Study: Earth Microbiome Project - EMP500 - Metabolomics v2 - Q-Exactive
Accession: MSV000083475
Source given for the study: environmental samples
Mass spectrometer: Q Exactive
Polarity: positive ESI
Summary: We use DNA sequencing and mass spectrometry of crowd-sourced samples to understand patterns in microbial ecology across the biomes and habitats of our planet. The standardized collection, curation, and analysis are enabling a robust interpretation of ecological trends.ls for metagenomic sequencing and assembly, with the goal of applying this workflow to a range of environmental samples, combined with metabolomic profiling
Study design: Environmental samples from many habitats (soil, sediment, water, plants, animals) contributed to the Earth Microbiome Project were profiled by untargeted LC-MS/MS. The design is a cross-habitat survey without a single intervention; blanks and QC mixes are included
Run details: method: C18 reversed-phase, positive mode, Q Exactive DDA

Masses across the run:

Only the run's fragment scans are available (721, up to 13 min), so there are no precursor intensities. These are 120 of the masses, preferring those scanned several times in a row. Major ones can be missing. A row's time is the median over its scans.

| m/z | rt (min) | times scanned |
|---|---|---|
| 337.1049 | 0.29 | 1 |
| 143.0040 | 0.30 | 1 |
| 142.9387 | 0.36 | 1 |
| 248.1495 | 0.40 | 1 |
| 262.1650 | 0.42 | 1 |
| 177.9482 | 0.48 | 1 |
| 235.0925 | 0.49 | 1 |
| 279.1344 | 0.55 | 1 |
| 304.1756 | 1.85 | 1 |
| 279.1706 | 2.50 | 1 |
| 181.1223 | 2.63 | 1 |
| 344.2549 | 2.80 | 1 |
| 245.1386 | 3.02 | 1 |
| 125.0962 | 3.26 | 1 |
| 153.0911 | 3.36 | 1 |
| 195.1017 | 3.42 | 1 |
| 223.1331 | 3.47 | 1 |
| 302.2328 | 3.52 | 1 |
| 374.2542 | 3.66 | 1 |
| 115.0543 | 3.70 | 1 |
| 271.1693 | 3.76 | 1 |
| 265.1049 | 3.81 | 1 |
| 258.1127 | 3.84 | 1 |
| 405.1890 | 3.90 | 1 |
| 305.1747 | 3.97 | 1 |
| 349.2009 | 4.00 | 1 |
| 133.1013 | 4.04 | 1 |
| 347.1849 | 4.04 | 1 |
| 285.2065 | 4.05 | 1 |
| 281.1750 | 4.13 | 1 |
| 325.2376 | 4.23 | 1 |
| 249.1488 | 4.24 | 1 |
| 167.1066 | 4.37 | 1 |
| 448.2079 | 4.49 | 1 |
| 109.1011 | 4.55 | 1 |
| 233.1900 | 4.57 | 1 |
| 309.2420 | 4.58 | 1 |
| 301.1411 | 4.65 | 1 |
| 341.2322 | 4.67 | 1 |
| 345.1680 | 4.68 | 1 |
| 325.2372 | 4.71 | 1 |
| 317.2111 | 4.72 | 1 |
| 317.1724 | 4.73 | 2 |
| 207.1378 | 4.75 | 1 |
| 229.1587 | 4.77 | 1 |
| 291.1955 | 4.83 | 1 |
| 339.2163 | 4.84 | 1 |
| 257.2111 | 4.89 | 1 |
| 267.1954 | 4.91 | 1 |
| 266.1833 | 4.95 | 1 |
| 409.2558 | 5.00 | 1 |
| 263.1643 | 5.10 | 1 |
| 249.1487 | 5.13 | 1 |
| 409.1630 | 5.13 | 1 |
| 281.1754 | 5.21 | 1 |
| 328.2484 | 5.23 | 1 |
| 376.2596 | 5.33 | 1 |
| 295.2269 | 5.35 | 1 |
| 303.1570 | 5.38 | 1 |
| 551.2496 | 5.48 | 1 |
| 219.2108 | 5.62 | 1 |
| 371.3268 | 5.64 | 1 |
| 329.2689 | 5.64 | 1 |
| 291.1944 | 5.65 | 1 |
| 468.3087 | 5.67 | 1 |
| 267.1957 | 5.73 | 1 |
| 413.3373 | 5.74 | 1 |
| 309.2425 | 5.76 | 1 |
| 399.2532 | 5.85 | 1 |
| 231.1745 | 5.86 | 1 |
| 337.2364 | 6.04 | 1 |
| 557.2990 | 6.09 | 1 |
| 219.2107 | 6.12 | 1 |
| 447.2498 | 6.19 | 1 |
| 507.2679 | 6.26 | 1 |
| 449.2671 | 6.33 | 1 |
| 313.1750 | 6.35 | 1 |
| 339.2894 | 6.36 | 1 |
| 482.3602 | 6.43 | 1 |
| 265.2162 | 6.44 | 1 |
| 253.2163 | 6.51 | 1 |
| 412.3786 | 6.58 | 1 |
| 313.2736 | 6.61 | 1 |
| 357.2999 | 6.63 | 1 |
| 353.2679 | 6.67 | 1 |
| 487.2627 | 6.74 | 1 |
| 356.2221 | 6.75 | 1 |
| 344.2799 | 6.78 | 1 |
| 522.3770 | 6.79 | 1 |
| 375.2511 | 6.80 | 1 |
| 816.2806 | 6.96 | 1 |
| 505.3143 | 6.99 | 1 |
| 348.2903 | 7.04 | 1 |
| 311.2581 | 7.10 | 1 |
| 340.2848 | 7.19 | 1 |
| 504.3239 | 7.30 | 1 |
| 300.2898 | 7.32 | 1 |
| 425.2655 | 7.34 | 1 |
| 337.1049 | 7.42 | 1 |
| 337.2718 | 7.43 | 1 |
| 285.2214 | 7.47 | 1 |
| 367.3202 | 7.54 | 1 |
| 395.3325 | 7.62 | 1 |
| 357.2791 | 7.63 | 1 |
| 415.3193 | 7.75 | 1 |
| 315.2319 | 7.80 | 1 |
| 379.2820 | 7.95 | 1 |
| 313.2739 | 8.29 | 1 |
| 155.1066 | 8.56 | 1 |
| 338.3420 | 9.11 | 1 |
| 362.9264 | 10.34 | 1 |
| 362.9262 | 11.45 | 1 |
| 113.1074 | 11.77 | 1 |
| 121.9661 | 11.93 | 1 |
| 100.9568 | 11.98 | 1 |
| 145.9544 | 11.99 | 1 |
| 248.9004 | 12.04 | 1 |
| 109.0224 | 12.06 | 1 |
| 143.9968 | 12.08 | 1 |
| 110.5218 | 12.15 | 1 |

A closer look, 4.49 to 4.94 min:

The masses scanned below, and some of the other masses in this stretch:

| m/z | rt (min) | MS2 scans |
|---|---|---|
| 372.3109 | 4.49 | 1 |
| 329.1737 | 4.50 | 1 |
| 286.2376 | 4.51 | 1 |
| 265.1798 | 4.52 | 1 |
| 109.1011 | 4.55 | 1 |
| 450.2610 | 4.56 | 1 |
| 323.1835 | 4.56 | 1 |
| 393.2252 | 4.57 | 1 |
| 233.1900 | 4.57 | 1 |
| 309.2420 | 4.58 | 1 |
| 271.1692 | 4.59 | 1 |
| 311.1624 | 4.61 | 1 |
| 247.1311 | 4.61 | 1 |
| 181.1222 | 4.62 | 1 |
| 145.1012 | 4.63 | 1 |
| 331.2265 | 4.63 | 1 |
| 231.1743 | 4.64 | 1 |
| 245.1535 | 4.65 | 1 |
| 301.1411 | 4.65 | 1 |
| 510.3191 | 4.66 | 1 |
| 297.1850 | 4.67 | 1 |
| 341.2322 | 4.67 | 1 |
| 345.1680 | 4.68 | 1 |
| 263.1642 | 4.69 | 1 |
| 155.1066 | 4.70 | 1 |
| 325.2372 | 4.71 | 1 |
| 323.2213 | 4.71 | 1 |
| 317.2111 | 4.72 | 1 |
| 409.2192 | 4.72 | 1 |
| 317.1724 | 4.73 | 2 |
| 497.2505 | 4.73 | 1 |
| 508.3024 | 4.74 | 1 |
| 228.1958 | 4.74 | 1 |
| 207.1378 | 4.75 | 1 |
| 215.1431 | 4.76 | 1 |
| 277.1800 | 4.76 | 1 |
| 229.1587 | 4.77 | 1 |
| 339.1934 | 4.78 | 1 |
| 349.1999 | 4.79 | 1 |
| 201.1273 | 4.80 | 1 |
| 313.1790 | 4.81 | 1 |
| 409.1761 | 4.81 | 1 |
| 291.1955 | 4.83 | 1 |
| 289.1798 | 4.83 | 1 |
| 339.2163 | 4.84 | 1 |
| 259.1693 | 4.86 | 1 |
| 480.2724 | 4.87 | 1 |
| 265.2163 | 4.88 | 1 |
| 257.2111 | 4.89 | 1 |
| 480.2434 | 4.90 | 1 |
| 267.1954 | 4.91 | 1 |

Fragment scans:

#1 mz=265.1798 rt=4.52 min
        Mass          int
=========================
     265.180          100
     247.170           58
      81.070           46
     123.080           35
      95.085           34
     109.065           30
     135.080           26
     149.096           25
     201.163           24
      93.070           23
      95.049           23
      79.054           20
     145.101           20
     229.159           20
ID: The ion is C16H25O3+. Confidence 1.00.
Peaks: 79.054 C6H7+; 81.070 C6H9+; 93.070 C7H9+; 95.049 C6H7O+; 95.085 C7H11+; 109.065 C7H9O+; 123.080 C8H11O+; 135.080 C9H11O+; 145.101 C11H13+; 149.096 C10H13O+; 201.163 C15H21+ (CH2O2 + H2O lost); 229.159 C16H21O+ (2 H2O lost); 247.170 C16H23O2+ (H2O lost); 265.180 C16H25O3+ precursor

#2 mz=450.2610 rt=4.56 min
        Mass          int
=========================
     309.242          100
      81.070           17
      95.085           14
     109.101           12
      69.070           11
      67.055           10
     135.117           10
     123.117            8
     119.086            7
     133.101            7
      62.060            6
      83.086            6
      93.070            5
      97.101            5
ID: [M+H]+ of LPE 16:2, C21H40NO7P (rule-based lipid annotation). Double-bond position and branching are not determined.
Peaks: 62.060 C2H8NO+; 67.055 C5H7+; 69.070 C5H9+; 81.070 C6H9+; 83.086 C6H11+; 93.070 C7H9+; 95.085 C7H11+; 97.101 C7H13+; 109.101 C8H13+; 119.086 C9H11+; 123.117 C9H15+; 133.101 C10H13+; 135.117 C10H15+; 309.242 C19H33O3+

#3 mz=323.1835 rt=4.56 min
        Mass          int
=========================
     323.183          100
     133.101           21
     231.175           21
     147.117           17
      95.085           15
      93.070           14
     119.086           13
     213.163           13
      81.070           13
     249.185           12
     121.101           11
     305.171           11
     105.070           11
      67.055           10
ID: Low-mass fragments fit 147.117 C11H15+, 133.101 C10H13+, 119.086 C9H11+, 105.070 C8H9+, 95.085 C7H11+, 93.070 C7H9+, 81.070 C6H9+, 67.055 C5H7+. Candidate ion formulas, none certain: C16H28NaO5+ 0.22.

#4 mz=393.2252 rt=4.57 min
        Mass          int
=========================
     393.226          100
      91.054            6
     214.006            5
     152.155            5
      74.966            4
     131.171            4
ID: Tentative composition C20H34NaO6+. This scan alone may not settle the call.

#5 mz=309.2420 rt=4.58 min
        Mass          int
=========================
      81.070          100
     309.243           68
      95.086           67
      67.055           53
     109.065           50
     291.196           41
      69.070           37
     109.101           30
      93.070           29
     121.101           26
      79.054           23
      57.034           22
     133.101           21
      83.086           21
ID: The ion is C19H33O3+. May be an in-source fragment. Confidence 1.00.
Peaks: 57.034 C3H5O+; 67.055 C5H7+; 69.070 C5H9+; 79.054 C6H7+; 81.070 C6H9+; 83.086 C6H11+; 93.070 C7H9+; 95.086 C7H11+; 109.065 C7H9O+; 109.101 C8H13+; 133.101 C10H13+; 309.243 C19H33O3+ precursor

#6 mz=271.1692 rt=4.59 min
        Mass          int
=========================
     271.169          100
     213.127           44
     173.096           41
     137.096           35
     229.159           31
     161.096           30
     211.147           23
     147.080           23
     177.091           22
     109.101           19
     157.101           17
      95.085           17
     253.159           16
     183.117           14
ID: The ion is C18H23O2+. Confidence 1.00.
Peaks: 95.085 C7H11+; 109.101 C8H13+; 137.096 C9H13O+; 147.080 C10H11O+; 157.101 C12H13+; 161.096 C11H13O+; 173.096 C12H13O+ (C6H10O lost); 177.091 C11H13O2+ (C7H10 lost); 183.117 C14H15+ (C4H8O2 lost); 211.147 C16H19+ (C2H4O2 lost); 213.127 C15H17O+ (C3H6O lost); 229.159 C16H21O+ (C2H2O lost); 253.159 C18H21O+ (H2O lost); 271.169 C18H23O2+ precursor

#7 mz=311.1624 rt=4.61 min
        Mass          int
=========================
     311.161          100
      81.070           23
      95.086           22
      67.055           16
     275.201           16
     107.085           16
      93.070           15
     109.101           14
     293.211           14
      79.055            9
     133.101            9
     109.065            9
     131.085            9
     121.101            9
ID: Low-mass fragments fit 133.101 C10H13+, 131.085 C10H11+, 109.101 C8H13+, 109.065 C7H9O+, 107.085 C8H11+, 95.086 C7H11+, 93.070 C7H9+, 81.070 C6H9+, 79.055 C6H7+, 67.055 C5H7+.

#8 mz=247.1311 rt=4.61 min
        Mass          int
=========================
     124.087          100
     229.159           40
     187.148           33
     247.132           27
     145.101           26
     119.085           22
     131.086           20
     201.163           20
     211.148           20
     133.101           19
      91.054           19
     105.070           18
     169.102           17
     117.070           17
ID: Tentative composition C13H20NaO3+. This ion alone may not settle the call. Confidence 0.57.
Peaks: 91.054 C7H7+; 105.070 C8H9+; 117.070 C9H9+; 119.085 C9H11+; 131.086 C10H11+; 133.101 C10H13+; 145.101 C11H13+; 169.102 C13H13+; 247.132 C13H20NaO3+ precursor

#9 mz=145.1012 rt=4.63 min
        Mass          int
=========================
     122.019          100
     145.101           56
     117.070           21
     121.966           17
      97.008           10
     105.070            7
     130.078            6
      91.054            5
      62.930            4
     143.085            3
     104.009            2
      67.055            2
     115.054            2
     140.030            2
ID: The ion is C11H13+. Much of the strong signal is not assigned to this ion.

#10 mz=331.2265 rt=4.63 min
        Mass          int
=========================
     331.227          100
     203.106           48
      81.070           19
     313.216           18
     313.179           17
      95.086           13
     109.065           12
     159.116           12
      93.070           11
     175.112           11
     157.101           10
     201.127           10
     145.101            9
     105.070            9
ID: The ion is C21H31O3+. Confidence 0.99.
Peaks: 81.070 C6H9+; 93.070 C7H9+; 95.086 C7H11+; 105.070 C8H9+; 109.065 C7H9O+; 145.101 C11H13+; 157.101 C12H13+; 159.116 C12H15+; 175.112 C12H15O+; 201.127 C14H17O+; 203.106 C13H15O2+; 313.216 C21H29O2+ (H2O lost); 331.227 C21H31O3+ precursor

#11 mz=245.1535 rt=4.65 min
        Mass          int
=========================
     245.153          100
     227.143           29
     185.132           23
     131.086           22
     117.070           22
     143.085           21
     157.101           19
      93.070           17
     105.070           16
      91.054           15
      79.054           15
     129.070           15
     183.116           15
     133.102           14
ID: Mass differences fit H2O to 227.143, C2H4O2 to 185.132. Low-mass fragments fit 143.085 C11H11+, 133.102 C10H13+, 131.086 C10H11+, 129.070 C10H9+, 117.070 C9H9+, 105.070 C8H9+, 93.070 C7H9+, 91.054 C7H7+, 79.054 C6H7+.

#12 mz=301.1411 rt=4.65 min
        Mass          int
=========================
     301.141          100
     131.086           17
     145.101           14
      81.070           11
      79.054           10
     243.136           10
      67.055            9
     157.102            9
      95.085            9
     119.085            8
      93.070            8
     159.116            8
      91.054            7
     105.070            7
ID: Tentative composition C16H22NaO4+. Confidence 0.82.
Peaks: 67.055 C5H7+; 79.054 C6H7+; 81.070 C6H9+; 91.054 C7H7+; 93.070 C7H9+; 95.085 C7H11+; 105.070 C8H9+; 119.085 C9H11+; 131.086 C10H11+; 145.101 C11H13+; 157.102 C12H13+; 159.116 C12H15+; 243.136 C14H20NaO2+ (C2H2O2 lost); 301.141 C16H22NaO4+ precursor

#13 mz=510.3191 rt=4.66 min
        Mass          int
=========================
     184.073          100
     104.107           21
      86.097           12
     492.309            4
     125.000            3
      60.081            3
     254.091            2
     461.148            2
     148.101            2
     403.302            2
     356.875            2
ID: A weak lead: LPC 16:1;O, C24H48NO8P, [M+H]+. Confidence 0.94.
Peaks: 86.097 C5H12N+; 104.107 C5H14NO+; 184.073 C5H15NO4P+; 492.309 C24H47NO7P+ (H2O lost)

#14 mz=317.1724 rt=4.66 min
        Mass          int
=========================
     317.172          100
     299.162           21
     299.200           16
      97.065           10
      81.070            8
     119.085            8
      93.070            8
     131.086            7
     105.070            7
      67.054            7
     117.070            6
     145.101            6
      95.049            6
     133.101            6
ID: Ion C17H26NaO4+, likely [M+Na]+ of C17H26O4; structure open. This ion alone may not settle the call. Confidence 0.83.
Peaks: 67.054 C5H7+; 81.070 C6H9+; 93.070 C7H9+; 95.049 C6H7O+; 97.065 C6H9O+; 105.070 C8H9+; 117.070 C9H9+; 119.085 C9H11+; 131.086 C10H11+; 133.101 C10H13+; 145.101 C11H13+; 299.162 C17H24NaO3+ (H2O lost); 317.172 C17H26NaO4+ precursor

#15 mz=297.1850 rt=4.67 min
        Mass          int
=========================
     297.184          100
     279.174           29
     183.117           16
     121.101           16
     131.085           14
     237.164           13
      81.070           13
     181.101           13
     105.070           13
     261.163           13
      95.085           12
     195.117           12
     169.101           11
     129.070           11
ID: The ion is C20H25O2+. Confidence 1.00.
Peaks: 81.070 C6H9+; 95.085 C7H11+; 105.070 C8H9+; 129.070 C10H9+; 131.085 C10H11+; 169.101 C13H13+; 181.101 C14H13+; 183.117 C14H15+; 195.117 C15H15+; 237.164 C18H21+ (C2H4O2 lost); 261.163 C20H21+ (2 H2O lost); 279.174 C20H23O+ (H2O lost); 297.184 C20H25O2+ precursor

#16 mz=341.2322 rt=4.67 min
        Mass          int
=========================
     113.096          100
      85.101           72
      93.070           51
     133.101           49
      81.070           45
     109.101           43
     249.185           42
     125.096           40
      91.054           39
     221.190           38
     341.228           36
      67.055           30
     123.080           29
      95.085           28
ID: The ion is C19H33O5+. Confidence 0.96.
Peaks: 67.055 C5H7+; 81.070 C6H9+; 85.101 C6H13+; 91.054 C7H7+; 93.070 C7H9+; 95.085 C7H11+; 109.101 C8H13+; 113.096 C7H13O+; 123.080 C8H11O+; 125.096 C8H13O+; 133.101 C10H13+; 221.190 C15H25O+; 249.185 C16H25O2+ (C3H8O3 lost)

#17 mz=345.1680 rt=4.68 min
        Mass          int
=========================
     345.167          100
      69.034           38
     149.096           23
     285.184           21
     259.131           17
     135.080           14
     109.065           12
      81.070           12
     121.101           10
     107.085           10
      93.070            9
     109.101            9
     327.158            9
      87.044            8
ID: Tentative composition C18H26NaO5+. This ion alone may not settle the call. Confidence 0.60.
Peaks: 69.034 C4H5O+; 81.070 C6H9+; 87.044 C4H7O2+; 93.070 C7H9+; 107.085 C8H11+; 109.065 C7H9O+; 109.101 C8H13+; 135.080 C9H11O+; 149.096 C10H13O+; 259.131 C14H20NaO3+ (C4H6O2 lost); 345.167 C18H26NaO5+ precursor

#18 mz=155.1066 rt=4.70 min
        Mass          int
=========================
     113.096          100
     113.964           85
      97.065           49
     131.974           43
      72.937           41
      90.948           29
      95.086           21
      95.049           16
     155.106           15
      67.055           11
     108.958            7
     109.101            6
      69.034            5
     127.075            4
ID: Ion C9H15O2+, likely [M+H]+ of C9H14O2; structure open.

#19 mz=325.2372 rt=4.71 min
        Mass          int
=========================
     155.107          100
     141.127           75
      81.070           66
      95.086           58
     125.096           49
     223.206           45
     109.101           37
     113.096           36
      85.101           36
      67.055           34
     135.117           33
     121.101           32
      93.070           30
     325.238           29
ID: The ion is C19H33O4+. Confidence 0.99.
Peaks: 67.055 C5H7+; 81.070 C6H9+; 85.101 C6H13+; 93.070 C7H9+; 95.086 C7H11+; 109.101 C8H13+; 113.096 C7H13O+; 125.096 C8H13O+; 135.117 C10H15+; 141.127 C9H17O+; 155.107 C9H15O2+; 223.206 C15H27O+; 325.238 C19H33O4+ precursor

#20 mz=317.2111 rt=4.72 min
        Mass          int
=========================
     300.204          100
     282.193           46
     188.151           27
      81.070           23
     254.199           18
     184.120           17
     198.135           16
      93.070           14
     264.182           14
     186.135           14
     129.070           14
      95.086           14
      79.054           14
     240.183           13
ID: Tentative composition C20H29O3+. Much of the strong signal is not assigned to this ion.

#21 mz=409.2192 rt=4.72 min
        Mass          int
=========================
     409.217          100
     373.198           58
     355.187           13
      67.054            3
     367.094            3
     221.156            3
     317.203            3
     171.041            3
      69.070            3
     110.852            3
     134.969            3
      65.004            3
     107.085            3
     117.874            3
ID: Mass differences fit 2 H2O to 373.198, 3 H2O to 355.187. Low-mass fragments fit 171.041 C6H7N2O4+, 69.070 C5H9+, 67.054 C5H7+.

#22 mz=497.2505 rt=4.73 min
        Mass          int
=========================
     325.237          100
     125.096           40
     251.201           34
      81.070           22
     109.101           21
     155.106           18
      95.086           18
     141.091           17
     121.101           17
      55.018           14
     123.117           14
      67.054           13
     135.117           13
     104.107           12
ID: A weak lead: LPG 16:2;O, C22H41O10P, [M+H]+. This scan alone may not settle the call. Confidence 0.70.
Peaks: 55.018 C3H3O+; 67.054 C5H7+; 81.070 C6H9+; 95.086 C7H11+; 109.101 C8H13+; 123.117 C9H15+; 125.096 C8H13O+; 135.117 C10H15+; 141.091 C8H13O2+; 155.106 C9H15O2+; 251.201 C16H27O2+; 325.237 C19H33O4+

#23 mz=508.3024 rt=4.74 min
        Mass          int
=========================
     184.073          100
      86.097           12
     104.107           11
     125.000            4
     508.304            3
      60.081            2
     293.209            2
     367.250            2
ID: The ion is C24H47NO8P+. Confidence 0.94. Likely class: Glycerophospholipids.
Peaks: 86.097 C5H12N+; 104.107 C5H14NO+; 125.000 C2H6O4P+; 184.073 C5H15NO4P+; 508.304 C24H47NO8P+ precursor

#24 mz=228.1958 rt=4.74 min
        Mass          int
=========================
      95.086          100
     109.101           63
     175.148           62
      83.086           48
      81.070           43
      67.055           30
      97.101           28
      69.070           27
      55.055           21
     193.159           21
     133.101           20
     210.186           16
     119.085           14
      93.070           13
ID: The ion is C13H26NO2+. Confidence 1.00. Likely class: Fatty Acyls.
Peaks: 55.055 C4H7+; 67.055 C5H7+; 69.070 C5H9+; 81.070 C6H9+; 83.086 C6H11+; 93.070 C7H9+; 95.086 C7H11+; 97.101 C7H13+; 109.101 C8H13+; 119.085 C9H11+; 133.101 C10H13+; 175.148 C13H19+ (2 H2O + NH3 lost); 193.159 C13H21O+ (H2O + NH3 lost); 210.186 C13H24NO+ (H2O lost)

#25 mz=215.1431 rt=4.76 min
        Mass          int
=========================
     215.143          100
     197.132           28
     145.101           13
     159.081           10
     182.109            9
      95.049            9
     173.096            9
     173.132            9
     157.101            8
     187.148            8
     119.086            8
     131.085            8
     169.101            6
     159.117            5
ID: The ion is C15H19O+. Confidence 1.00. Likely class: Prenol lipids.
Peaks: 95.049 C6H7O+; 119.086 C9H11+ (C6H8O lost); 131.085 C10H11+ (C5H8O lost); 145.101 C11H13+ (C4H6O lost); 157.101 C12H13+ (C3H6O lost); 159.081 C11H11O+ (C4H8 lost); 159.117 C12H15+ (C3H4O lost); 169.101 C13H13+ (C2H6O lost); 173.096 C12H13O+ (C3H6 lost); 173.132 C13H17+ (C2H2O lost); 182.109 C14H14+•; 187.148 C14H19+ (CO lost); 197.132 C15H17+ (H2O lost); 215.143 C15H19O+ precursor

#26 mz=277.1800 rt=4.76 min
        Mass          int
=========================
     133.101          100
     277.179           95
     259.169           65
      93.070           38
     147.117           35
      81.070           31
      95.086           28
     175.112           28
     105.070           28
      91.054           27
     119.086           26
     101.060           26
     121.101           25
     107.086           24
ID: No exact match. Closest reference: FA 18:4;O ([M+H-H2O]+ 275.2006), shifted by +1.9793 (+O -CH2). Ion formula C17H25O3+. The link is tentative.
Peaks: 81.070 C6H9+; 91.054 C7H7+; 93.070 C7H9+; 95.086 C7H11+; 105.070 C8H9+; 107.086 C8H11+; 119.086 C9H11+; 133.101 C10H13+; 147.117 C11H15+; 175.112 C12H15O+; 259.169 C17H23O2+ (H2O lost); 277.179 C17H25O3+ precursor

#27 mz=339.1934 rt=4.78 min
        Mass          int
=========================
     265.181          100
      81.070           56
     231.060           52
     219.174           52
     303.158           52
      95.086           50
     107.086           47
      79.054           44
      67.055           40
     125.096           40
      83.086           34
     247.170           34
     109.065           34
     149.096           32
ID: Low-mass fragments fit 149.096 C10H13O+, 125.096 C8H13O+, 109.065 C7H9O+, 107.086 C8H11+, 95.086 C7H11+, 83.086 C6H11+, 81.070 C6H9+, 79.054 C6H7+, 67.055 C5H7+.

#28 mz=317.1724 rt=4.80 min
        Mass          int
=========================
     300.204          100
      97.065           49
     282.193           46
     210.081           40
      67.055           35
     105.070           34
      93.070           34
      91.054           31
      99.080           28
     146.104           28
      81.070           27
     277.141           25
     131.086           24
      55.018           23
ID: Tentative composition C17H26NaO4+. This ion alone may not settle the call.

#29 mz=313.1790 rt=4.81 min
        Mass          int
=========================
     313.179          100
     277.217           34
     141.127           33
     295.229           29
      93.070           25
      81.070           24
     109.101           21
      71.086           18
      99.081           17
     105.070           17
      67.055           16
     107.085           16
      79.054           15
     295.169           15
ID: Ion C20H25O3+, likely [M+H-H2O]+ of C20H26O4; structure open. This scan alone may not settle the call. Confidence 0.72.
Peaks: 67.055 C5H7+; 71.086 C5H11+; 79.054 C6H7+; 81.070 C6H9+; 93.070 C7H9+; 99.081 C6H11O+; 105.070 C8H9+; 107.085 C8H11+; 109.101 C8H13+; 141.127 C9H17O+; 295.169 C20H23O2+ (H2O lost); 313.179 C20H25O3+ precursor

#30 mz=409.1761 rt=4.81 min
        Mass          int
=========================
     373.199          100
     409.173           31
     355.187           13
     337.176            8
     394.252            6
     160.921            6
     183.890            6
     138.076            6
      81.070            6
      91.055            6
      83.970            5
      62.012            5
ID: Mass differences fit HCl to 373.199. Low-mass fragments fit 91.055 C7H7+, 81.070 C6H9+.

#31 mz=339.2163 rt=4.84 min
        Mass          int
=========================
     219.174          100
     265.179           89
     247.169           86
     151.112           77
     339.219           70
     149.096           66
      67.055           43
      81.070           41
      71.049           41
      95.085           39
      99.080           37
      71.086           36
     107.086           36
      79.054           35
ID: Candidate ion formulas, none certain: C19H31O5+ 0.88. Assuming C19H31O5+: assigned product ions: 265.179 C16H25O3+, 247.169 C16H23O2+, 219.174 C15H23O+, 151.112 C10H15O+, 149.096 C10H13O+, 107.086 C8H11+, 99.080 C6H11O+, 95.085 C7H11+, 81.070 C6H9+, 79.054 C6H7+, 71.086 C5H11+, 71.049 C4H7O+, 67.055 C5H7+.

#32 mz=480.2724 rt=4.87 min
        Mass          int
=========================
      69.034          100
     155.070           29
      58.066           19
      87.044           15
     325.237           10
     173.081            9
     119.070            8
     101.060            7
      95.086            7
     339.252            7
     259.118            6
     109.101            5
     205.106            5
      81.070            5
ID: Tentative composition C24H43KNO6+. This ion alone may not settle the call. Confidence 0.69.
Peaks: 58.066 C3H8N+; 69.034 C4H5O+; 81.070 C6H9+; 87.044 C4H7O2+; 95.086 C7H11+; 101.060 C5H9O2+; 109.101 C8H13+; 119.070 C5H11O3+; 155.070 C8H11O3+; 173.081 C8H13O4+; 205.106 C9H17O5+; 259.118 C12H19O6+; 325.237 C19H33O4+; 339.252 C20H35O4+

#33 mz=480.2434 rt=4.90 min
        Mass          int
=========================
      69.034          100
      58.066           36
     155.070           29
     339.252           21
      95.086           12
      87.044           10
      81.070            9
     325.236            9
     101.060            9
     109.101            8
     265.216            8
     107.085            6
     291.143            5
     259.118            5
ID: The ion is C21H38NO11+. Confidence 0.96. Likely class: Carboxylic acids and derivatives. This scan alone may not settle the call.
Peaks: 69.034 C4H5O+; 81.070 C6H9+; 87.044 C4H7O2+; 95.086 C7H11+; 101.060 C5H9O2+; 107.085 C8H11+; 109.101 C8H13+; 155.070 C8H11O3+; 259.118 C12H19O6+; 265.216 C17H29O2+; 291.143 C13H23O7+; 339.252 C20H35O4+

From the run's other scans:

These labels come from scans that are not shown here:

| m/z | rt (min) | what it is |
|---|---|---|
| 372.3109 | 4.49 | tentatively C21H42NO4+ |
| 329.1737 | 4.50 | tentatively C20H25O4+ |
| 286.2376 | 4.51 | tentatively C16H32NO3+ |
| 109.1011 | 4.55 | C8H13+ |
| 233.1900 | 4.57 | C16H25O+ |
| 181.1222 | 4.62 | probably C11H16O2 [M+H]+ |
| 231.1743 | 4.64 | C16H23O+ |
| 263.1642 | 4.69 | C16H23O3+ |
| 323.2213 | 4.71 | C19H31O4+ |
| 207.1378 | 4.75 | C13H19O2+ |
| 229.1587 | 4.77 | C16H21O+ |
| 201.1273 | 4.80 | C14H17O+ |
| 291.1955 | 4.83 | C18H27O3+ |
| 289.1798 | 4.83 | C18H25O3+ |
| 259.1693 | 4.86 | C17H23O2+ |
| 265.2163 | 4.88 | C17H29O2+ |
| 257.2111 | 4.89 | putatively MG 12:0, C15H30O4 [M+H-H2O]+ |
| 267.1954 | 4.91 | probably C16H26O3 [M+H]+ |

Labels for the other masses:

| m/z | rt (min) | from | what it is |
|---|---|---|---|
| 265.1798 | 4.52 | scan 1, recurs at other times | C16H25O3+ (perhaps background, or a peak's tail) |
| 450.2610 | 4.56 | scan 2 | LPE 16:2, C21H40NO7P [M+H]+ |
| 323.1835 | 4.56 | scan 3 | unlabelled |
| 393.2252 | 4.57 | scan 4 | tentatively C20H34NaO6+ |
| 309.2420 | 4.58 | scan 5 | C19H33O3+ |
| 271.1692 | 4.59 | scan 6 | C18H23O2+ |
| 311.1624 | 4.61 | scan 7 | unlabelled |
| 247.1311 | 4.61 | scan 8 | tentatively C13H20NaO3+ |
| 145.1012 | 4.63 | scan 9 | probably C11H13+ (the spectrum may be mixed) |
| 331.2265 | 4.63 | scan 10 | C21H31O3+ |
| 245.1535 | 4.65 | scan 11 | unlabelled |
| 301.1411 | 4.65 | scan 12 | tentatively C16H22NaO4+ |
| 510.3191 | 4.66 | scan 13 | tentatively LPC 16:1;O, C24H48NO8P [M+H]+ |
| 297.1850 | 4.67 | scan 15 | C20H25O2+ |
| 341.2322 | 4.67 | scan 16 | C19H33O5+ |
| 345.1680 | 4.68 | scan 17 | tentatively C18H26NaO5+ |
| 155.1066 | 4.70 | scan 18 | probably C9H14O2 [M+H]+ |
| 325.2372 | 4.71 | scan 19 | C19H33O4+ |
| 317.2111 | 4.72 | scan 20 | tentatively C20H29O3+ (the spectrum may be mixed) |
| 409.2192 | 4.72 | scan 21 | unlabelled |
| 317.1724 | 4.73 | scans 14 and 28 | probably C17H26O4 [M+Na]+ |
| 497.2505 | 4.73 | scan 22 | tentatively LPG 16:2;O, C22H41O10P [M+H]+ |
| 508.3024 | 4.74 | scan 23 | C24H47NO8P+ |
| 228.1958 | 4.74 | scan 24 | C13H26NO2+ |
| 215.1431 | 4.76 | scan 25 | C15H19O+ |
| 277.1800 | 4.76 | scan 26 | C17H25O3+ |
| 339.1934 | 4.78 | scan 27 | unlabelled |
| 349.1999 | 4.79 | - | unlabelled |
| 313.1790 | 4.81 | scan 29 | probably C20H26O4 [M+H-H2O]+ |
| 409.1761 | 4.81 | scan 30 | unlabelled |
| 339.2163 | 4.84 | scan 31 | unlabelled |
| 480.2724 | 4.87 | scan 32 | tentatively C24H43KNO6+ |
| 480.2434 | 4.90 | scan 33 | probably C21H38NO11+ |